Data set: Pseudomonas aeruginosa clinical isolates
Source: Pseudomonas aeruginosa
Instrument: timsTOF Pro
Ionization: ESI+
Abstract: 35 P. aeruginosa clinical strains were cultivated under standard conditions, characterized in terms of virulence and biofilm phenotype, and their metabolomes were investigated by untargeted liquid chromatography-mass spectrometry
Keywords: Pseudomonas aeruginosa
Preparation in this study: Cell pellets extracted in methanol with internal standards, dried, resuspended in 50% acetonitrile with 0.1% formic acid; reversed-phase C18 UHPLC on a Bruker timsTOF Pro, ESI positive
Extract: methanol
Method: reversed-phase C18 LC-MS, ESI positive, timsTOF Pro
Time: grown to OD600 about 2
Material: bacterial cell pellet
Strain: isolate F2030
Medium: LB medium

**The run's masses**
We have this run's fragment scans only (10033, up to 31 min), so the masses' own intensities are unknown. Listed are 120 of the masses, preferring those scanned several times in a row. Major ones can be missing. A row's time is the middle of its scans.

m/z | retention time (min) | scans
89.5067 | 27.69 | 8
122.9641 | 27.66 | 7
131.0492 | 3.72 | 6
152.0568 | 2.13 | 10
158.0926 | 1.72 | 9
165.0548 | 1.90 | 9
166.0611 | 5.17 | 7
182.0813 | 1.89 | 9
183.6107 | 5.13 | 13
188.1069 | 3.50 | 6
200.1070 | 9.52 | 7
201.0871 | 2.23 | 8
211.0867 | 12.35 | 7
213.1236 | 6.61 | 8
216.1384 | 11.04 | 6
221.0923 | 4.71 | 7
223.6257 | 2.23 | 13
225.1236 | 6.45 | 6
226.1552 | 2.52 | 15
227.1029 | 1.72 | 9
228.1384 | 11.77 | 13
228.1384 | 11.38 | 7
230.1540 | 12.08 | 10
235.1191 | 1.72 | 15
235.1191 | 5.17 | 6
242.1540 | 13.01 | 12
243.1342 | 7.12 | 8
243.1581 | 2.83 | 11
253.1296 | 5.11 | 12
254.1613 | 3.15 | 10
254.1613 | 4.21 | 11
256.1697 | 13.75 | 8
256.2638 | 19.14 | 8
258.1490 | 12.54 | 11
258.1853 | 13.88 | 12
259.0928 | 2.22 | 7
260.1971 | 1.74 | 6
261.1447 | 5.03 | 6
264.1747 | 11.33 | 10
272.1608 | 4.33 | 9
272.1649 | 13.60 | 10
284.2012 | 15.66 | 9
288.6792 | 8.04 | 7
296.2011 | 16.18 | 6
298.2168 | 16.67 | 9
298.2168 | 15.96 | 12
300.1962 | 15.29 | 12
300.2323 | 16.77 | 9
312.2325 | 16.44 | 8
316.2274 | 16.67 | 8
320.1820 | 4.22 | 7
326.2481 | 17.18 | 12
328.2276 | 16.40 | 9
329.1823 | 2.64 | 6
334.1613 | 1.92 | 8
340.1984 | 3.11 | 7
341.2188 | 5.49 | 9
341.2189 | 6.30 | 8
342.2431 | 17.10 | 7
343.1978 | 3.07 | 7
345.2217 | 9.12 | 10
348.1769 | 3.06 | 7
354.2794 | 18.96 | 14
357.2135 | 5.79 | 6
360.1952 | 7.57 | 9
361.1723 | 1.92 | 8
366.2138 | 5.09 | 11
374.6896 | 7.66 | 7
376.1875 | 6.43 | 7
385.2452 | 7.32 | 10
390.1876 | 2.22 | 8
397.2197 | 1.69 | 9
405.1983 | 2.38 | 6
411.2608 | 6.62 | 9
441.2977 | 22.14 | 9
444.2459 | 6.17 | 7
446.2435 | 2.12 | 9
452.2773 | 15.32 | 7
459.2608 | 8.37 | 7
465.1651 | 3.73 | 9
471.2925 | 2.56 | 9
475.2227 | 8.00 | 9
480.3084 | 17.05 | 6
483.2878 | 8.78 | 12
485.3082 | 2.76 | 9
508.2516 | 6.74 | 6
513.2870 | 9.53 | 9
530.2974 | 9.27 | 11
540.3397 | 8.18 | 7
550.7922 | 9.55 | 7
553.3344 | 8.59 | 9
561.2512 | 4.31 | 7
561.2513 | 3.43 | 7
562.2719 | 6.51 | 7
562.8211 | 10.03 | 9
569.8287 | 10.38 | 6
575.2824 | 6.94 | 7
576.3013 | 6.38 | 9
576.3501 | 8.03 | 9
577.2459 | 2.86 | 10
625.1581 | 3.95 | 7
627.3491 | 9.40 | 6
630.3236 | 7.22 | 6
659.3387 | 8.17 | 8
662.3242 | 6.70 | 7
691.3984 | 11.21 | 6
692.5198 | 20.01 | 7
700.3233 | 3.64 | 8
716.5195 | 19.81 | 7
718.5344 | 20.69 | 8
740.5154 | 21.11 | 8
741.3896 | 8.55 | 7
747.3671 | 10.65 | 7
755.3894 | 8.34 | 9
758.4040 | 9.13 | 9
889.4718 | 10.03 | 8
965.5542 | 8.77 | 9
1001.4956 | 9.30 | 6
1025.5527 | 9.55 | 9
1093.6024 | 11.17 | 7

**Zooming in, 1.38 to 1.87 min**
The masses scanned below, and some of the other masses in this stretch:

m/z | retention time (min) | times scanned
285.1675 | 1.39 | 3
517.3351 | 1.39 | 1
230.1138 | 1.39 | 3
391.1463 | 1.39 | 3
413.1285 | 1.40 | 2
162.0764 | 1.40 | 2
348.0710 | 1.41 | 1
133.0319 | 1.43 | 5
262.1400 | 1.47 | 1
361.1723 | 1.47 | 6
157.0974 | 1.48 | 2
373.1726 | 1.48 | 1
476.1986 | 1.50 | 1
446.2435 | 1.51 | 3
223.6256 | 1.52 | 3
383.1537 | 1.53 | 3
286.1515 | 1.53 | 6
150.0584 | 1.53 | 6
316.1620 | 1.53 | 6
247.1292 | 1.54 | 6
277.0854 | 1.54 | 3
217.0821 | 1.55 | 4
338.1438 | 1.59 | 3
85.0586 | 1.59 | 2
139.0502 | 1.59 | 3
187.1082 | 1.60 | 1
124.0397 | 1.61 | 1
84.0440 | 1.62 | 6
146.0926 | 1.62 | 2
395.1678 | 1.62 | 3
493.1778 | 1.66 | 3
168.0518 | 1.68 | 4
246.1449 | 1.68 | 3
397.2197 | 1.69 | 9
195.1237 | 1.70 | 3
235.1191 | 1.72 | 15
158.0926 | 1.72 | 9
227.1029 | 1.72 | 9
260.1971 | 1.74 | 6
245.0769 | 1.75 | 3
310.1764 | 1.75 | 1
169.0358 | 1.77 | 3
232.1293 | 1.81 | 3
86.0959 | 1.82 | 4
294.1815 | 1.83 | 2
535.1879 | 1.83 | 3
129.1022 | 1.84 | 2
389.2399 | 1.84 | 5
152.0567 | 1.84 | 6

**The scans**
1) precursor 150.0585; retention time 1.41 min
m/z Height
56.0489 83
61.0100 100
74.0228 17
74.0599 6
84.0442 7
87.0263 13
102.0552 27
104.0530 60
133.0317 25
[M+H]+ of Methionine (C5H11NO2S); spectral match. CSCCC(N)C(=O)O Stereochemistry is not determined. Belongs to Carboxylic acids and derivatives.
Peak assignments: 133.0317 = C5H9O2S+ (loss of NH3); 104.0530 = C4H10NS+ (loss of CH2O2); 102.0552 = C4H8NO2+ (loss of CH4S); 87.0263 = C4H7S+ (loss of CH5NO2); 84.0442 = C4H6NO+; 74.0599 = C3H8NO+ (loss of C2H4OS); 74.0228 = C2H4NO2+ (loss of C3H8S); 61.0100 = C2H5S+ (loss of C3H7NO2); 56.0489 = C3H6N+ (loss of C2H6O2S)

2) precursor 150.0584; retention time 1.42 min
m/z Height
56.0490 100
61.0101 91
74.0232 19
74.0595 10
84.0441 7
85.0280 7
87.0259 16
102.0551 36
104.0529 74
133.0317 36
Level 2: Methionine | C5H11NO2S | [M+H]+ | CSCCC(N)C(=O)O Regioisomers cannot be ruled out by MS2. Compound class: Organic acids and derivatives / Carboxylic acids and derivatives.
Peak assignments: 133.0317 = C5H9O2S+ (loss of NH3); 104.0529 = C4H10NS+ (loss of CH2O2); 102.0551 = C4H8NO2+ (loss of CH4S); 87.0259 = C4H7S+ (loss of CH5NO2); 85.0280 = C4H5O2+; 84.0441 = C4H6NO+; 74.0595 = C3H8NO+ (loss of C2H4OS); 74.0232 = C2H4NO2+ (loss of C3H8S); 61.0101 = C2H5S+ (loss of C3H7NO2); 56.0490 = C3H6N+ (loss of C2H6O2S)

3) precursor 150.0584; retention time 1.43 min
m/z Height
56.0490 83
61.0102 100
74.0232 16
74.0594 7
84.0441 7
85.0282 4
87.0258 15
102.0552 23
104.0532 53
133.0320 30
[M+H]+ of Methionine (C5H11NO2S); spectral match. CSCCC(N)C(=O)O. Belongs to Carboxylic acids and derivatives.
Peak assignments: 133.0320 = C5H9O2S+ (loss of NH3); 104.0532 = C4H10NS+ (loss of CH2O2); 102.0552 = C4H8NO2+ (loss of CH4S); 87.0258 = C4H7S+ (loss of CH5NO2); 85.0282 = C4H5O2+; 84.0441 = C4H6NO+; 74.0594 = C3H8NO+ (loss of C2H4OS); 74.0232 = C2H4NO2+ (loss of C3H8S); 61.0102 = C2H5S+ (loss of C3H7NO2); 56.0490 = C3H6N+ (loss of C2H6O2S)

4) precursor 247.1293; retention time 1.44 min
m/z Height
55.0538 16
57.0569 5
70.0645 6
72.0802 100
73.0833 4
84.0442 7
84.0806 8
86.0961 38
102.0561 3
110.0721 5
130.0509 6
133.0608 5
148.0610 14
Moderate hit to Val-Glu, CC(C)C(N)C(=O)NC(CCC(=O)O)C(=O)O; C10H18N2O5 as [M+H]+. The formula is firmer than the structure. Class: Organic acids and derivatives > Carboxylic acids and derivatives.
Peak assignments: 148.0610 = C5H10NO4+ (loss of C5H9NO); 130.0509 = C5H8NO3+ (loss of C5H11NO2); 84.0442 = C4H6NO+ (loss of C6H13NO4); 72.0802 = C4H10N+ (loss of C6H9NO5); 55.0538 = C4H7+ (loss of C6H12N2O5)

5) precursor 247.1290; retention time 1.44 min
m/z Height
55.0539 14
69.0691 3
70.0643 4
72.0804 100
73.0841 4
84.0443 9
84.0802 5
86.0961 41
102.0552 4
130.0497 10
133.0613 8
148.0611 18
[M+H]+ of C10H18N2O5. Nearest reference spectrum Val-Glu, CC(C)C(N)C(=O)NC(CCC(=O)O)C(=O)O; the fit is partial, so an isomer is as likely. Belongs to Carboxylic acids and derivatives.
Peak assignments: 148.0611 = C5H10NO4+ (loss of C5H9NO); 130.0497 = C5H8NO3+ (loss of C5H11NO2); 102.0552 = C4H8NO2+ (loss of C6H11NO3); 84.0443 = C4H6NO+ (loss of C6H13NO4); 72.0804 = C4H10N+ (loss of C6H9NO5); 55.0539 = C4H7+ (loss of C6H12N2O5)

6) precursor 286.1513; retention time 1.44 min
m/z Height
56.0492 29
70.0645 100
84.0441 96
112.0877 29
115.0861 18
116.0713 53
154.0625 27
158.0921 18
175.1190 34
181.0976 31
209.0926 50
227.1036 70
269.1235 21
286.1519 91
Ion C11H20N5O4+, likely [M+H]+ of C11H19N5O4; structure open. Likely class: Carboxylic acids and derivatives.
Structure candidates for C11H19N5O4 [M+H]+, most likely first: NC(N)=NCCCC(NC(=O)C1CCC(=O)N1)C(=O)O, p=0.16; not listed, p=0.84
Peak assignments: 286.1519 = precursor; 269.1235 = C11H17N4O4+ (loss of NH3); 227.1036 = C10H15N2O4+ (loss of CH5N3); 209.0926 = C10H13N2O3+ (loss of CH7N3O); 181.0976 = C9H13N2O2+ (loss of C2H7N3O2); 175.1190 = C6H15N4O2+ (loss of C5H5NO2); 158.0921 = C6H12N3O2+ (loss of C5H8N2O2); 154.0625 = C8H10O3+•; 116.0713 = C5H10NO2+ (loss of C6H10N4O2); 115.0861 = C5H11N2O+ (loss of C6H9N3O3); 112.0877 = C5H10N3+ (loss of C6H10N2O4); 84.0441 = C4H6NO+; 70.0645 = C4H8N+; 56.0492 = C3H6N+

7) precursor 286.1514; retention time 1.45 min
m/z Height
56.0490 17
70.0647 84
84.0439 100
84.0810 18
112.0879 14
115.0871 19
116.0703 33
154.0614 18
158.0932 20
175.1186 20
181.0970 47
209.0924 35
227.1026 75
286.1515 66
Ion C11H20N5O4+, likely [M+H]+ of C11H19N5O4; structure open. Likely class: Carboxylic acids and derivatives.
Structure candidates for C11H19N5O4 [M+H]+, most likely first: NC(N)=NCCCC(NC(=O)C1CCC(=O)N1)C(=O)O, p=0.16; not listed, p=0.84
Peak assignments: 286.1515 = precursor; 227.1026 = C10H15N2O4+ (loss of CH5N3); 209.0924 = C10H13N2O3+ (loss of CH7N3O); 181.0970 = C9H13N2O2+ (loss of C2H7N3O2); 175.1186 = C6H15N4O2+ (loss of C5H5NO2); 158.0932 = C6H12N3O2+ (loss of C5H8N2O2); 154.0614 = C6H8N3O2+ (loss of C5H12N2O2); 116.0703 = C5H10NO2+ (loss of C6H10N4O2); 115.0871 = C5H11N2O+ (loss of C6H9N3O3); 112.0879 = C5H10N3+ (loss of C6H10N2O4); 84.0810 = C5H10N+; 84.0439 = C4H6NO+; 70.0647 = C4H8N+; 56.0490 = C3H6N+

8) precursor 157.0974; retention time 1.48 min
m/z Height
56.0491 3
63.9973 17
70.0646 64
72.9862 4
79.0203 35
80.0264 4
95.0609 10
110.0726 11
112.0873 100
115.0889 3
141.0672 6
Best ion formula, uncertain: C7H13N2O2+.

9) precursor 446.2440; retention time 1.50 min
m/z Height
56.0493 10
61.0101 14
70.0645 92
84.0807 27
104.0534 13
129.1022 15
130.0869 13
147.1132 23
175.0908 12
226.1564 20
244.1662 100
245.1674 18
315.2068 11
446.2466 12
Ion C19H36N5O5S+, likely [M+H]+ of C19H35N5O5S; structure open. Likely class: Polypeptides.
Structure candidates for C19H35N5O5S [M+H]+, most likely first: CSCCC(N)C(=O)NC(C)C(=O)N1CCCC1C(=O)NC(CCCCN)C(=O)O (in silico), p=0.23; not listed, p=0.77
Peak assignments: 446.2466 = precursor; 315.2068 = C17H25N5O+•; 244.1662 = C11H22N3O3+; 175.0908 = C7H15N2OS+; 147.1132 = C6H15N2O2+; 130.0869 = C6H12NO2+; 129.1022 = C6H13N2O+; 104.0534 = C4H10NS+; 84.0807 = C5H10N+; 70.0645 = C4H8N+; 61.0101 = C2H5S+; 56.0493 = C3H6N+

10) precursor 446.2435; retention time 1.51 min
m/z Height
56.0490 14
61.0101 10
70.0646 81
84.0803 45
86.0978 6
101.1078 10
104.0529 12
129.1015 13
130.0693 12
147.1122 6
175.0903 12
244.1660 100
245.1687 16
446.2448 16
Ion C19H36N5O5S+, likely [M+H]+ of C19H35N5O5S; structure open. Likely class: Polypeptides.
Structure candidates for C19H35N5O5S [M+H]+, most likely first: CSCCC(N)C(=O)NC(C)C(=O)N1CCCC1C(=O)NC(CCCCN)C(=O)O (in silico), p=0.23; not listed, p=0.77
Peak assignments: 446.2448 = precursor; 244.1660 = C11H22N3O3+; 175.0903 = C7H15N2OS+; 147.1122 = C6H15N2O2+; 130.0693 = C6H12NS+; 129.1015 = C6H13N2O+; 104.0529 = C4H10NS+; 101.1078 = C5H13N2+; 84.0803 = C5H10N+; 70.0646 = C4H8N+; 61.0101 = C2H5S+; 56.0490 = C3H6N+

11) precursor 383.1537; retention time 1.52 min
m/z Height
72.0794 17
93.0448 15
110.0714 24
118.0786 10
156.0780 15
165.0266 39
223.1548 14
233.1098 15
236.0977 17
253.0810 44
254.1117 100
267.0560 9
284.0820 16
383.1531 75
[M+Na]+ of C14H24N4O7; a weak lead is Val-Asn-Glu, CC(C)C(N)C(=O)NC(CC(N)=O)C(=O)NC(CCC(=O)O)C(=O)O or something close to it. This ion alone may not settle the call.
Peak assignments: 383.1531 = precursor; 254.1117 = C9H17N3NaO4+ (loss of C5H7NO3); 253.0810 = C11H13N2O5+; 165.0266 = C5H6N2NaO3+; 156.0780 = C9H11NNa+; 110.0714 = C5H8N3+; 93.0448 = C5H5N2+

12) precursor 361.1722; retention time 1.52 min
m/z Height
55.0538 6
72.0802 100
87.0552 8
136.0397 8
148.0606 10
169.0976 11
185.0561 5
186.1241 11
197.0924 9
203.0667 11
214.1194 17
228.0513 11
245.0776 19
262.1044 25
Elutes with scan 11, and the two masses fit one molecule, C14H24N4O7, as [M+Na]+ there and [M+H]+ here. [M+H]+ of C14H24N4O7; a weak lead is Val-Asn-Glu, CC(C)C(N)C(=O)NC(CC(N)=O)C(=O)NC(CCC(=O)O)C(=O)O or something close to it.
Peak assignments: 262.1044 = C9H16N3O6+ (loss of C5H9NO); 245.0776 = C9H13N2O6+ (loss of C5H12N2O); 228.0513 = C9H10NO6+ (loss of C5H15N3O); 214.1194 = C9H16N3O3+ (loss of C5H9NO4); 203.0667 = C7H11N2O5+ (loss of C7H14N2O2); 197.0924 = C9H13N2O3+ (loss of C5H12N2O4); 186.1241 = C8H16N3O2+ (loss of C6H9NO5); 185.0561 = C7H9N2O4+ (loss of C7H16N2O3); 169.0976 = C8H13N2O2+ (loss of C6H12N2O5); 148.0606 = C5H10NO4+; 136.0397 = C7H6NO2+; 87.0552 = C3H7N2O+; 72.0802 = C4H10N+; 55.0538 = C4H7+

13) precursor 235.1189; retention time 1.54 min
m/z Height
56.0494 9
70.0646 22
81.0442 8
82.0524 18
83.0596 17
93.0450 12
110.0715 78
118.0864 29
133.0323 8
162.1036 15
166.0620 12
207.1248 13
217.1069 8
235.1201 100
C11H14N4O2, [M+H]+: Cyclo(his-pro) or an isomer (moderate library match). O=C1NC(Cc2cnc[nH]2)C(=O)N2CCCC12. (Organic acids and derivatives > Carboxylic acids and derivatives).
Peak assignments: 235.1201 = precursor; 207.1248 = C10H15N4O+ (loss of CO); 166.0620 = C7H8N3O2+ (loss of C4H7N); 162.1036 = C9H12N3+ (loss of C2H3NO2); 110.0715 = C5H8N3+ (loss of C6H7NO2); 93.0450 = C5H5N2+ (loss of C6H10N2O2); 83.0596 = C4H7N2+ (loss of C7H8N2O2); 81.0442 = C4H5N2+ (loss of C7H10N2O2); 70.0646 = C4H8N+ (loss of C7H7N3O2); 56.0494 = C3H6N+ (loss of C8H9N3O2)

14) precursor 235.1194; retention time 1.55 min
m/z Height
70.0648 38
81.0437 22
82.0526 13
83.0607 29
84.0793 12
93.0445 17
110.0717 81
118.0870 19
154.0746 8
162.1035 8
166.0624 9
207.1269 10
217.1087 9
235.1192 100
Formula C11H14N4O2, ion [M+H]+. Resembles Cyclo(his-pro) (O=C1NC(Cc2cnc[nH]2)C(=O)N2CCCC12) but not peak for peak; possibly an isomer. Class: Organic acids and derivatives / Carboxylic acids and derivatives.
Peak assignments: 235.1192 = precursor; 217.1087 = C11H13N4O+ (loss of H2O); 162.1035 = C9H12N3+ (loss of C2H3NO2); 110.0717 = C5H8N3+ (loss of C6H7NO2); 93.0445 = C5H5N2+ (loss of C6H10N2O2); 83.0607 = C4H7N2+ (loss of C7H8N2O2); 70.0648 = C4H8N+ (loss of C7H7N3O2)

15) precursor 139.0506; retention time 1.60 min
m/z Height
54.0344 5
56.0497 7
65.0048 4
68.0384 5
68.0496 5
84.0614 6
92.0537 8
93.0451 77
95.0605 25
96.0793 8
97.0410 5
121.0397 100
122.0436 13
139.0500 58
[M+H]+, C6H6N2O2, O=C(O)C=Cc1c[nH]cn1, Urocanic acid [level 2]. Compound class: Organoheterocyclic compounds / Azoles.
Peak assignments: 139.0500 = precursor; 121.0397 = C6H5N2O+ (loss of H2O); 95.0605 = C5H7N2+ (loss of CO2); 93.0451 = C5H5N2+ (loss of CH2O2)

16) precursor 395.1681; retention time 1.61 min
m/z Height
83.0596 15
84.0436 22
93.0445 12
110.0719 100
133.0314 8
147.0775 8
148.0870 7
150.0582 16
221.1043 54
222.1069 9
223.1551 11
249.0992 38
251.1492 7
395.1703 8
Ion C16H23N6O6+, likely [M+H]+ of C16H22N6O6; structure open.
Structure candidates, most likely first: NC(=O)CCC(NC(=O)C(Cc1cnc[nH]1)NC(=O)C1CCC(=O)N1)C(=O)O as [M+H]+ (in silico), p=0.15; NC(=O)CCC(NC(=O)C(Cc1cnc[nH]1)NC(=O)C(N)CCC(=O)O)C(=O)O as [M+H-H2O]+, p=0.05; not listed, p=0.80
Peak assignments: 395.1703 = precursor; 249.0992 = C11H13N4O3+ (loss of C5H10N2O3); 221.1043 = C10H13N4O2+ (loss of C6H10N2O4); 148.0870 = C8H10N3+; 110.0719 = C5H8N3+; 93.0445 = C5H5N2+; 84.0436 = C4H6NO+; 83.0596 = C4H7N2+

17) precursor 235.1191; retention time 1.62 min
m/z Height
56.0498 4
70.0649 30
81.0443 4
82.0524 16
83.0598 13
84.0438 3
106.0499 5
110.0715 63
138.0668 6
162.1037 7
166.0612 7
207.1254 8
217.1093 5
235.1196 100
[M+H]+ of Cyclo(his-pro) (C11H14N4O2); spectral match. O=C1NC(Cc2cnc[nH]2)C(=O)N2CCCC12 Isomers are not excluded. Belongs to Organic acids and derivatives / Carboxylic acids and derivatives.
Peak assignments: 235.1196 = precursor; 217.1093 = C11H13N4O+ (loss of H2O); 166.0612 = C7H8N3O2+ (loss of C4H7N); 138.0668 = C6H8N3O+ (loss of C5H7NO); 110.0715 = C5H8N3+ (loss of C6H7NO2); 83.0598 = C4H7N2+ (loss of C7H8N2O2); 81.0443 = C4H5N2+ (loss of C7H10N2O2); 70.0649 = C4H8N+ (loss of C7H7N3O2); 56.0498 = C3H6N+ (loss of C8H9N3O2)

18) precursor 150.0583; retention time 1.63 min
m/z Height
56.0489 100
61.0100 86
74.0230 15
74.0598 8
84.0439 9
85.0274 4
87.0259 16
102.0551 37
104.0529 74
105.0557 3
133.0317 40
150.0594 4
Methionine, C5H11NO2S, [M+H]+, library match (level 2). SMILES CSCCC(N)C(=O)O No standard was run, so an isomer is possible. (Organic acids and derivatives / Carboxylic acids and derivatives).
Peak assignments: 150.0594 = precursor; 133.0317 = C5H9O2S+ (loss of NH3); 104.0529 = C4H10NS+ (loss of CH2O2); 102.0551 = C4H8NO2+ (loss of CH4S); 87.0259 = C4H7S+ (loss of CH5NO2); 84.0439 = C4H6NO+; 74.0598 = C3H8NO+ (loss of C2H4OS); 74.0230 = C2H4NO2+ (loss of C3H8S); 61.0100 = C2H5S+ (loss of C3H7NO2); 56.0489 = C3H6N+ (loss of C2H6O2S)

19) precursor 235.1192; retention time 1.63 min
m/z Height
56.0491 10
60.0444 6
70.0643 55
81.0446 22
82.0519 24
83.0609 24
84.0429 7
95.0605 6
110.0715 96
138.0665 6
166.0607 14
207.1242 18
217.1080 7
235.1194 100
C11H14N4O2, seen as [M+H]+. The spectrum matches Cyclo(his-pro), O=C1NC(Cc2cnc[nH]2)C(=O)N2CCCC12 (MSI level 2). Class: Carboxylic acids and derivatives.
Peak assignments: 235.1194 = precursor; 217.1080 = C11H13N4O+ (loss of H2O); 207.1242 = C10H15N4O+ (loss of CO); 166.0607 = C7H8N3O2+ (loss of C4H7N); 138.0665 = C6H8N3O+ (loss of C5H7NO); 110.0715 = C5H8N3+ (loss of C6H7NO2); 95.0605 = C5H7N2+ (loss of C6H8N2O2); 83.0609 = C4H7N2+ (loss of C7H8N2O2); 81.0446 = C4H5N2+ (loss of C7H10N2O2); 70.0643 = C4H8N+ (loss of C7H7N3O2); 56.0491 = C3H6N+ (loss of C8H9N3O2)

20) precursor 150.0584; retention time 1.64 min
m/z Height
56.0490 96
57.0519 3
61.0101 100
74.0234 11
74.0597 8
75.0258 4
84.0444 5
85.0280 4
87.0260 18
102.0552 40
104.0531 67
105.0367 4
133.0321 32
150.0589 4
C5H11NO2S, seen as [M+H]+. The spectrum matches Methionine, CSCCC(N)C(=O)O (MSI level 2). No standard was run, so an isomer is possible. (Carboxylic acids and derivatives).
Peak assignments: 150.0589 = precursor; 133.0321 = C5H9O2S+ (loss of NH3); 105.0367 = C4H9OS+ (loss of CH3NO); 104.0531 = C4H10NS+ (loss of CH2O2); 102.0552 = C4H8NO2+ (loss of CH4S); 87.0260 = C4H7S+ (loss of CH5NO2); 85.0280 = C4H5O2+; 84.0444 = C4H6NO+; 74.0597 = C3H8NO+ (loss of C2H4OS); 74.0234 = C2H4NO2+ (loss of C3H8S); 61.0101 = C2H5S+ (loss of C3H7NO2); 56.0490 = C3H6N+ (loss of C2H6O2S)

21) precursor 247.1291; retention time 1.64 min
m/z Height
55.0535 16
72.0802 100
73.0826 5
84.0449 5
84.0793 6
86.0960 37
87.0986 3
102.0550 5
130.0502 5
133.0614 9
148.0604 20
C10H18N2O5, [M+H]+: Val-Glu or an isomer (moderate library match). CC(C)C(N)C(=O)NC(CCC(=O)O)C(=O)O. Belongs to Organic acids and derivatives > Carboxylic acids and derivatives.
Peak assignments: 148.0604 = C5H10NO4+ (loss of C5H9NO); 130.0502 = C5H8NO3+ (loss of C5H11NO2); 102.0550 = C4H8NO2+ (loss of C6H11NO3); 84.0449 = C4H6NO+ (loss of C6H13NO4); 72.0802 = C4H10N+ (loss of C6H9NO5); 55.0535 = C4H7+ (loss of C6H12N2O5)

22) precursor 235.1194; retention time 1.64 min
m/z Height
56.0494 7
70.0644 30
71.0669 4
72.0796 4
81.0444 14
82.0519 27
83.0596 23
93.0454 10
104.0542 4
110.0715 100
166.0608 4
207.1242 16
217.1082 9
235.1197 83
C11H14N4O2, [M+H]+: Cyclo(his-pro) or an isomer (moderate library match). O=C1NC(Cc2cnc[nH]2)C(=O)N2CCCC12. Belongs to Organic acids and derivatives > Carboxylic acids and derivatives.
Peak assignments: 235.1197 = precursor; 217.1082 = C11H13N4O+ (loss of H2O); 207.1242 = C10H15N4O+ (loss of CO); 166.0608 = C7H8N3O2+ (loss of C4H7N); 110.0715 = C5H8N3+ (loss of C6H7NO2); 93.0454 = C5H5N2+ (loss of C6H10N2O2); 83.0596 = C4H7N2+ (loss of C7H8N2O2); 81.0444 = C4H5N2+ (loss of C7H10N2O2); 70.0644 = C4H8N+ (loss of C7H7N3O2); 56.0494 = C3H6N+ (loss of C8H9N3O2)

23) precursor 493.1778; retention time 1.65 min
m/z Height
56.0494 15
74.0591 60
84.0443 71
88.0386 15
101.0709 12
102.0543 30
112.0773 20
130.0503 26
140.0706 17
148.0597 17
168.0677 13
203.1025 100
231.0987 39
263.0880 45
Ion C18H29N4O12+, likely [M+H]+ of C18H28N4O12; structure open. Likely class: Polypeptides.
Structure candidates for C18H28N4O12 [M+H]+, most likely first: CC(O)C(N)C(=O)NC(CCC(=O)O)C(=O)NC(CC(=O)O)C(=O)NC(CCC(=O)O)C(=O)O (in silico), p=0.18; not listed, p=0.82
Peak assignments: 263.0880 = C9H15N2O7+; 203.1025 = C8H15N2O4+; 168.0677 = C11H8N2+•; 148.0597 = C5H10NO4+; 140.0706 = C7H10NO2+; 130.0503 = C5H8NO3+; 102.0543 = C4H8NO2+; 101.0709 = C4H9N2O+; 88.0386 = C3H6NO2+; 84.0443 = C4H6NO+; 56.0494 = C3H6N+

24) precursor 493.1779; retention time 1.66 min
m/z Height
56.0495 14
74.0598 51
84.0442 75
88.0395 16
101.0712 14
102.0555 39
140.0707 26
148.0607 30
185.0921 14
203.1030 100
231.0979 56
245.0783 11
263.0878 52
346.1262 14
Ion C18H29N4O12+, likely [M+H]+ of C18H28N4O12; structure open. Likely class: Polypeptides.
Structure candidates for C18H28N4O12 [M+H]+, most likely first: CC(O)C(N)C(=O)NC(CCC(=O)O)C(=O)NC(CC(=O)O)C(=O)NC(CCC(=O)O)C(=O)O (in silico), p=0.18; not listed, p=0.82
Peak assignments: 263.0878 = C9H15N2O7+; 231.0979 = C9H15N2O5+; 203.1030 = C8H15N2O4+; 185.0921 = C8H13N2O3+; 148.0607 = C5H10NO4+; 140.0707 = C7H10NO2+; 102.0555 = C4H8NO2+; 101.0712 = C4H9N2O+; 88.0395 = C3H6NO2+; 84.0442 = C4H6NO+; 74.0598 = C3H8NO+; 56.0495 = C3H6N+

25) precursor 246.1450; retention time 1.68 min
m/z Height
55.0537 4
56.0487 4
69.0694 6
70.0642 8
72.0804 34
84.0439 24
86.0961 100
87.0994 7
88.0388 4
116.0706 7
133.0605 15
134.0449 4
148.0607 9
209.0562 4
Ion C10H20N3O4+, likely [M+H]+ of C10H19N3O4; structure open. Likely class: Carboxylic acids and derivatives.
Peak assignments: 148.0607 = C5H10NO4+ (loss of C5H10N2); 134.0449 = C4H8NO4+ (loss of C6H12N2); 133.0605 = C4H9N2O3+ (loss of C6H11NO); 116.0706 = C5H10NO2+ (loss of C5H10N2O2); 88.0388 = C3H6NO2+ (loss of C7H14N2O2); 86.0961 = C5H12N+ (loss of C5H8N2O4); 84.0439 = C4H6NO+ (loss of C6H14N2O3); 72.0804 = C4H10N+ (loss of C6H10N2O4); 70.0642 = C4H8N+ (loss of C6H12N2O4); 69.0694 = C5H9+ (loss of C5H11N3O4); 56.0487 = C3H6N+ (loss of C7H14N2O4); 55.0537 = C4H7+ (loss of C6H13N3O4)

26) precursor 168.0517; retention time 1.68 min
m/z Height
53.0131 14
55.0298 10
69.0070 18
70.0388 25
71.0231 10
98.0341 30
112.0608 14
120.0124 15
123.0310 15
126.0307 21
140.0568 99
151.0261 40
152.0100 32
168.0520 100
Ion C5H6N5O2+, likely [M+H]+ of C5H5N5O2; structure open.
Structure candidates for C5H5N5O2 [M+H]+, most likely first: 8-Hydroxy-guanine, Nc1nc(=O)c2[nH]c(=O)[nH]c2[nH]1, p=0.10; not listed, p=0.90
Peak assignments: 168.0520 = precursor; 151.0261 = C5H3N4O2+ (loss of NH3); 126.0307 = C4H4N3O2+ (loss of CH2N2); 123.0310 = C4H3N4O+ (loss of CH3NO); 98.0341 = C3H4N3O+ (loss of C2H2N2O); 55.0298 = C2H3N2+ (loss of C3H3N3O2); 53.0131 = C2HN2+ (loss of C3H5N3O2)

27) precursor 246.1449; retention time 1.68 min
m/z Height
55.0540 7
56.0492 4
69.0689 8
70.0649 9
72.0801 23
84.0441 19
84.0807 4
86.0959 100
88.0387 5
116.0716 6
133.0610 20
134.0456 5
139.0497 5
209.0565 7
Ion C10H20N3O4+, likely [M+H]+ of C10H19N3O4; structure open. Likely class: Carboxylic acids and derivatives.
Peak assignments: 134.0456 = C4H8NO4+ (loss of C6H12N2); 133.0610 = C4H9N2O3+ (loss of C6H11NO); 116.0716 = C5H10NO2+ (loss of C5H10N2O2); 88.0387 = C3H6NO2+ (loss of C7H14N2O2); 86.0959 = C5H12N+ (loss of C5H8N2O4); 84.0807 = C5H10N+ (loss of C5H10N2O4); 84.0441 = C4H6NO+ (loss of C6H14N2O3); 72.0801 = C4H10N+ (loss of C6H10N2O4); 70.0649 = C4H8N+ (loss of C6H12N2O4); 56.0492 = C3H6N+ (loss of C7H14N2O4); 55.0540 = C4H7+ (loss of C6H13N3O4)

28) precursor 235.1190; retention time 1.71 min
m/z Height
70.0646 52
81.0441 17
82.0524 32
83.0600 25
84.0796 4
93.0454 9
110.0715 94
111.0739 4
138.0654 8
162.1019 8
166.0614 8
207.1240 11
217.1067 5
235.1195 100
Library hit: Cyclo(his-pro); C11H14N4O2; [M+H]+; O=C1NC(Cc2cnc[nH]2)C(=O)N2CCCC12. Belongs to Organic acids and derivatives > Carboxylic acids and derivatives.
Peak assignments: 235.1195 = precursor; 207.1240 = C10H15N4O+ (loss of CO); 166.0614 = C7H8N3O2+ (loss of C4H7N); 162.1019 = C9H12N3+ (loss of C2H3NO2); 138.0654 = C6H8N3O+ (loss of C5H7NO); 110.0715 = C5H8N3+ (loss of C6H7NO2); 93.0454 = C5H5N2+ (loss of C6H10N2O2); 83.0600 = C4H7N2+ (loss of C7H8N2O2); 81.0441 = C4H5N2+ (loss of C7H10N2O2); 70.0646 = C4H8N+ (loss of C7H7N3O2)

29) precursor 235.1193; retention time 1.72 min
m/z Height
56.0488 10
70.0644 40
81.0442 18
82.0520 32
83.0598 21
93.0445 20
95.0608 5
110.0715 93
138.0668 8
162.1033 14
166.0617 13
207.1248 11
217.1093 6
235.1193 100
[M+H]+, C11H14N4O2, O=C1NC(Cc2cnc[nH]2)C(=O)N2CCCC12, Cyclo(his-pro) [level 2]. Belongs to Organic acids and derivatives / Carboxylic acids and derivatives.
Peak assignments: 235.1193 = precursor; 217.1093 = C11H13N4O+ (loss of H2O); 207.1248 = C10H15N4O+ (loss of CO); 166.0617 = C7H8N3O2+ (loss of C4H7N); 162.1033 = C9H12N3+ (loss of C2H3NO2); 138.0668 = C6H8N3O+ (loss of C5H7NO); 110.0715 = C5H8N3+ (loss of C6H7NO2); 95.0608 = C5H7N2+ (loss of C6H8N2O2); 93.0445 = C5H5N2+ (loss of C6H10N2O2); 83.0598 = C4H7N2+ (loss of C7H8N2O2); 81.0442 = C4H5N2+ (loss of C7H10N2O2); 70.0644 = C4H8N+ (loss of C7H7N3O2); 56.0488 = C3H6N+ (loss of C8H9N3O2)

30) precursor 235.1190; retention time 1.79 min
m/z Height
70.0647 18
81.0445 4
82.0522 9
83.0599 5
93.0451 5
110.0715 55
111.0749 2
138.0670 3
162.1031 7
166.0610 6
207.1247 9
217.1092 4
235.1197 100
[M+H]+, C11H14N4O2, O=C1NC(Cc2cnc[nH]2)C(=O)N2CCCC12, Cyclo(his-pro) [level 2]. Belongs to Organic acids and derivatives > Carboxylic acids and derivatives.
Peak assignments: 235.1197 = precursor; 217.1092 = C11H13N4O+ (loss of H2O); 207.1247 = C10H15N4O+ (loss of CO); 166.0610 = C7H8N3O2+ (loss of C4H7N); 162.1031 = C9H12N3+ (loss of C2H3NO2); 138.0670 = C6H8N3O+ (loss of C5H7NO); 110.0715 = C5H8N3+ (loss of C6H7NO2); 93.0451 = C5H5N2+ (loss of C6H10N2O2); 83.0599 = C4H7N2+ (loss of C7H8N2O2); 81.0445 = C4H5N2+ (loss of C7H10N2O2); 70.0647 = C4H8N+ (loss of C7H7N3O2)

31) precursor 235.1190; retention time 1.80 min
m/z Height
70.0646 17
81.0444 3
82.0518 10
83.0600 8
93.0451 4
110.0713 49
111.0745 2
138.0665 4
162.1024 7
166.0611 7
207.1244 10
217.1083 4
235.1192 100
[M+H]+ of Cyclo(his-pro) (C11H14N4O2); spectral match. O=C1NC(Cc2cnc[nH]2)C(=O)N2CCCC12. Class: Carboxylic acids and derivatives.
Peak assignments: 235.1192 = precursor; 217.1083 = C11H13N4O+ (loss of H2O); 207.1244 = C10H15N4O+ (loss of CO); 166.0611 = C7H8N3O2+ (loss of C4H7N); 162.1024 = C9H12N3+ (loss of C2H3NO2); 138.0665 = C6H8N3O+ (loss of C5H7NO); 110.0713 = C5H8N3+ (loss of C6H7NO2); 93.0451 = C5H5N2+ (loss of C6H10N2O2); 83.0600 = C4H7N2+ (loss of C7H8N2O2); 81.0444 = C4H5N2+ (loss of C7H10N2O2); 70.0646 = C4H8N+ (loss of C7H7N3O2)

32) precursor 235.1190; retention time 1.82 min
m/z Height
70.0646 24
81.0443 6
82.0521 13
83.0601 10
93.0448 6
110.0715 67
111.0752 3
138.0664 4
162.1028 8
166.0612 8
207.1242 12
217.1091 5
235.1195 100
Neutral formula C11H14N4O2 ([M+H]+); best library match Cyclo(his-pro), SMILES O=C1NC(Cc2cnc[nH]2)C(=O)N2CCCC12. Belongs to Organic acids and derivatives / Carboxylic acids and derivatives.
Peak assignments: 235.1195 = precursor; 217.1091 = C11H13N4O+ (loss of H2O); 207.1242 = C10H15N4O+ (loss of CO); 166.0612 = C7H8N3O2+ (loss of C4H7N); 162.1028 = C9H12N3+ (loss of C2H3NO2); 138.0664 = C6H8N3O+ (loss of C5H7NO); 110.0715 = C5H8N3+ (loss of C6H7NO2); 93.0448 = C5H5N2+ (loss of C6H10N2O2); 83.0601 = C4H7N2+ (loss of C7H8N2O2); 81.0443 = C4H5N2+ (loss of C7H10N2O2); 70.0646 = C4H8N+ (loss of C7H7N3O2)

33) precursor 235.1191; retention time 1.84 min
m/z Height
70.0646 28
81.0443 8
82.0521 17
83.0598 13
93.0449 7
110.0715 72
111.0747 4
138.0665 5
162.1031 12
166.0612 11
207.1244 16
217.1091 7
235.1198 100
Neutral formula C11H14N4O2 ([M+H]+); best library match Cyclo(his-pro), SMILES O=C1NC(Cc2cnc[nH]2)C(=O)N2CCCC12. Class: Organic acids and derivatives / Carboxylic acids and derivatives.
Peak assignments: 235.1198 = precursor; 217.1091 = C11H13N4O+ (loss of H2O); 207.1244 = C10H15N4O+ (loss of CO); 166.0612 = C7H8N3O2+ (loss of C4H7N); 162.1031 = C9H12N3+ (loss of C2H3NO2); 138.0665 = C6H8N3O+ (loss of C5H7NO); 110.0715 = C5H8N3+ (loss of C6H7NO2); 93.0449 = C5H5N2+ (loss of C6H10N2O2); 83.0598 = C4H7N2+ (loss of C7H8N2O2); 81.0443 = C4H5N2+ (loss of C7H10N2O2); 70.0646 = C4H8N+ (loss of C7H7N3O2)

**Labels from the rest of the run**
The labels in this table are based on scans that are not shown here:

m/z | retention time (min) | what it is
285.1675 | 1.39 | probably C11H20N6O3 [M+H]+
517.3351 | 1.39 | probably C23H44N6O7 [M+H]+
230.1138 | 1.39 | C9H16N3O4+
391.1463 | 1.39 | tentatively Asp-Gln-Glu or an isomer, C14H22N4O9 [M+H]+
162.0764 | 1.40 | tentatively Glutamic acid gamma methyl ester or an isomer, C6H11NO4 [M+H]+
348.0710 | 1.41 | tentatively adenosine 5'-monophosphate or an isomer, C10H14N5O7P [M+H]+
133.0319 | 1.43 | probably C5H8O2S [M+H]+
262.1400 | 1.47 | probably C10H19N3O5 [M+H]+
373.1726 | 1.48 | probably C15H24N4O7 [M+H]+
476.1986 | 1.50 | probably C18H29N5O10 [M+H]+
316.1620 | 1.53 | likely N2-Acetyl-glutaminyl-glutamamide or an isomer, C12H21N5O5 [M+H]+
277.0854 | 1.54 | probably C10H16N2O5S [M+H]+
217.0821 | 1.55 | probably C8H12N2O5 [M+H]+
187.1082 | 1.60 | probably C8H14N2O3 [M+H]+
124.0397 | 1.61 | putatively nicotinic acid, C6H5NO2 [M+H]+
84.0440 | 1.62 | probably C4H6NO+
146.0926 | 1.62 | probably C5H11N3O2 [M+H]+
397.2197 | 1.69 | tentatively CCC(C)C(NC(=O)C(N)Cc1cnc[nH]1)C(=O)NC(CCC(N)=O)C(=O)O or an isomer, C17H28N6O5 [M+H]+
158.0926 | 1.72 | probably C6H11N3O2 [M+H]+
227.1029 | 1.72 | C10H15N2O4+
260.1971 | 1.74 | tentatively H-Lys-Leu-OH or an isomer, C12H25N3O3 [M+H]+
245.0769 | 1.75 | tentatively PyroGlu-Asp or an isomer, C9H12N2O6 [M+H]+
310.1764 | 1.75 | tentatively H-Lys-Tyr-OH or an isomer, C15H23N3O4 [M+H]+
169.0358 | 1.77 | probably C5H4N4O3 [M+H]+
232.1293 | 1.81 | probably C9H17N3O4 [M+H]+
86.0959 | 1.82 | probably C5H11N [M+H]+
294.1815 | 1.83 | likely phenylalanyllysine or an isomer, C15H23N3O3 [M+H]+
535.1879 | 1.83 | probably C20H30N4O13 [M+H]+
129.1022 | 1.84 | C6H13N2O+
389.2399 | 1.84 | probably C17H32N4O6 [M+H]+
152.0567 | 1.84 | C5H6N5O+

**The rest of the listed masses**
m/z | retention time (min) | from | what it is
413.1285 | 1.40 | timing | probably [M+Na]+ of the molecule that gives 391.1463 (tentatively Asp-Gln-Glu or an isomer)
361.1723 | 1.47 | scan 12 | tentatively Val-Asn-Glu or an isomer, C14H24N4O7 [M+H]+
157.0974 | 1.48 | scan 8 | tentatively C7H13N2O2+
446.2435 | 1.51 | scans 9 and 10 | probably C19H35N5O5S [M+H]+
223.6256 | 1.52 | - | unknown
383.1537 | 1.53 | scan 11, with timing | probably [M+Na]+ of the molecule that gives 361.1723 (tentatively Val-Asn-Glu or an isomer)
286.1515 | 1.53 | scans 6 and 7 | probably C11H19N5O4 [M+H]+
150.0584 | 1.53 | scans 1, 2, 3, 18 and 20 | putatively Methionine, C5H11NO2S [M+H]+
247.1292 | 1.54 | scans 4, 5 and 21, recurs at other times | tentatively Val-Glu or an isomer, C10H18N2O5 [M+H]+ (perhaps background, or a peak's tail)
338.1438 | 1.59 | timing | probably [M+Na]+ of the molecule that gives 316.1620 (likely N2-Acetyl-glutaminyl-glutamamide or an isomer)
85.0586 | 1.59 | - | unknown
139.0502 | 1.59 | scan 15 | putatively Urocanic acid, C6H6N2O2 [M+H]+
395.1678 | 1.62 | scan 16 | probably C16H22N6O6 [M+H]+
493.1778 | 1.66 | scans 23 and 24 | probably C18H28N4O12 [M+H]+
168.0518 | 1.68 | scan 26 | probably C5H5N5O2 [M+H]+
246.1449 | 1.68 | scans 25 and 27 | probably C10H19N3O4 [M+H]+
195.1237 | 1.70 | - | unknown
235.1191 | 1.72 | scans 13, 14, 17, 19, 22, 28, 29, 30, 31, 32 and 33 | putatively Cyclo(his-pro), C11H14N4O2 [M+H]+

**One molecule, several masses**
- At 1.39 min, 2 masses probably come from one molecule, tentatively Asp-Gln-Glu or an isomer (C14H22N4O9): 391.1463 [M+H]+ and 413.1285 [M+Na]+.
- At 1.47 min, 2 masses probably come from one molecule, tentatively Val-Asn-Glu or an isomer (C14H24N4O7): 361.1723 [M+H]+ and 383.1537 [M+Na]+.
- At 1.53 min, 2 masses probably come from one molecule, likely N2-Acetyl-glutaminyl-glutamamide or an isomer (C12H21N5O5): 316.1620 [M+H]+ and 338.1438 [M+Na]+.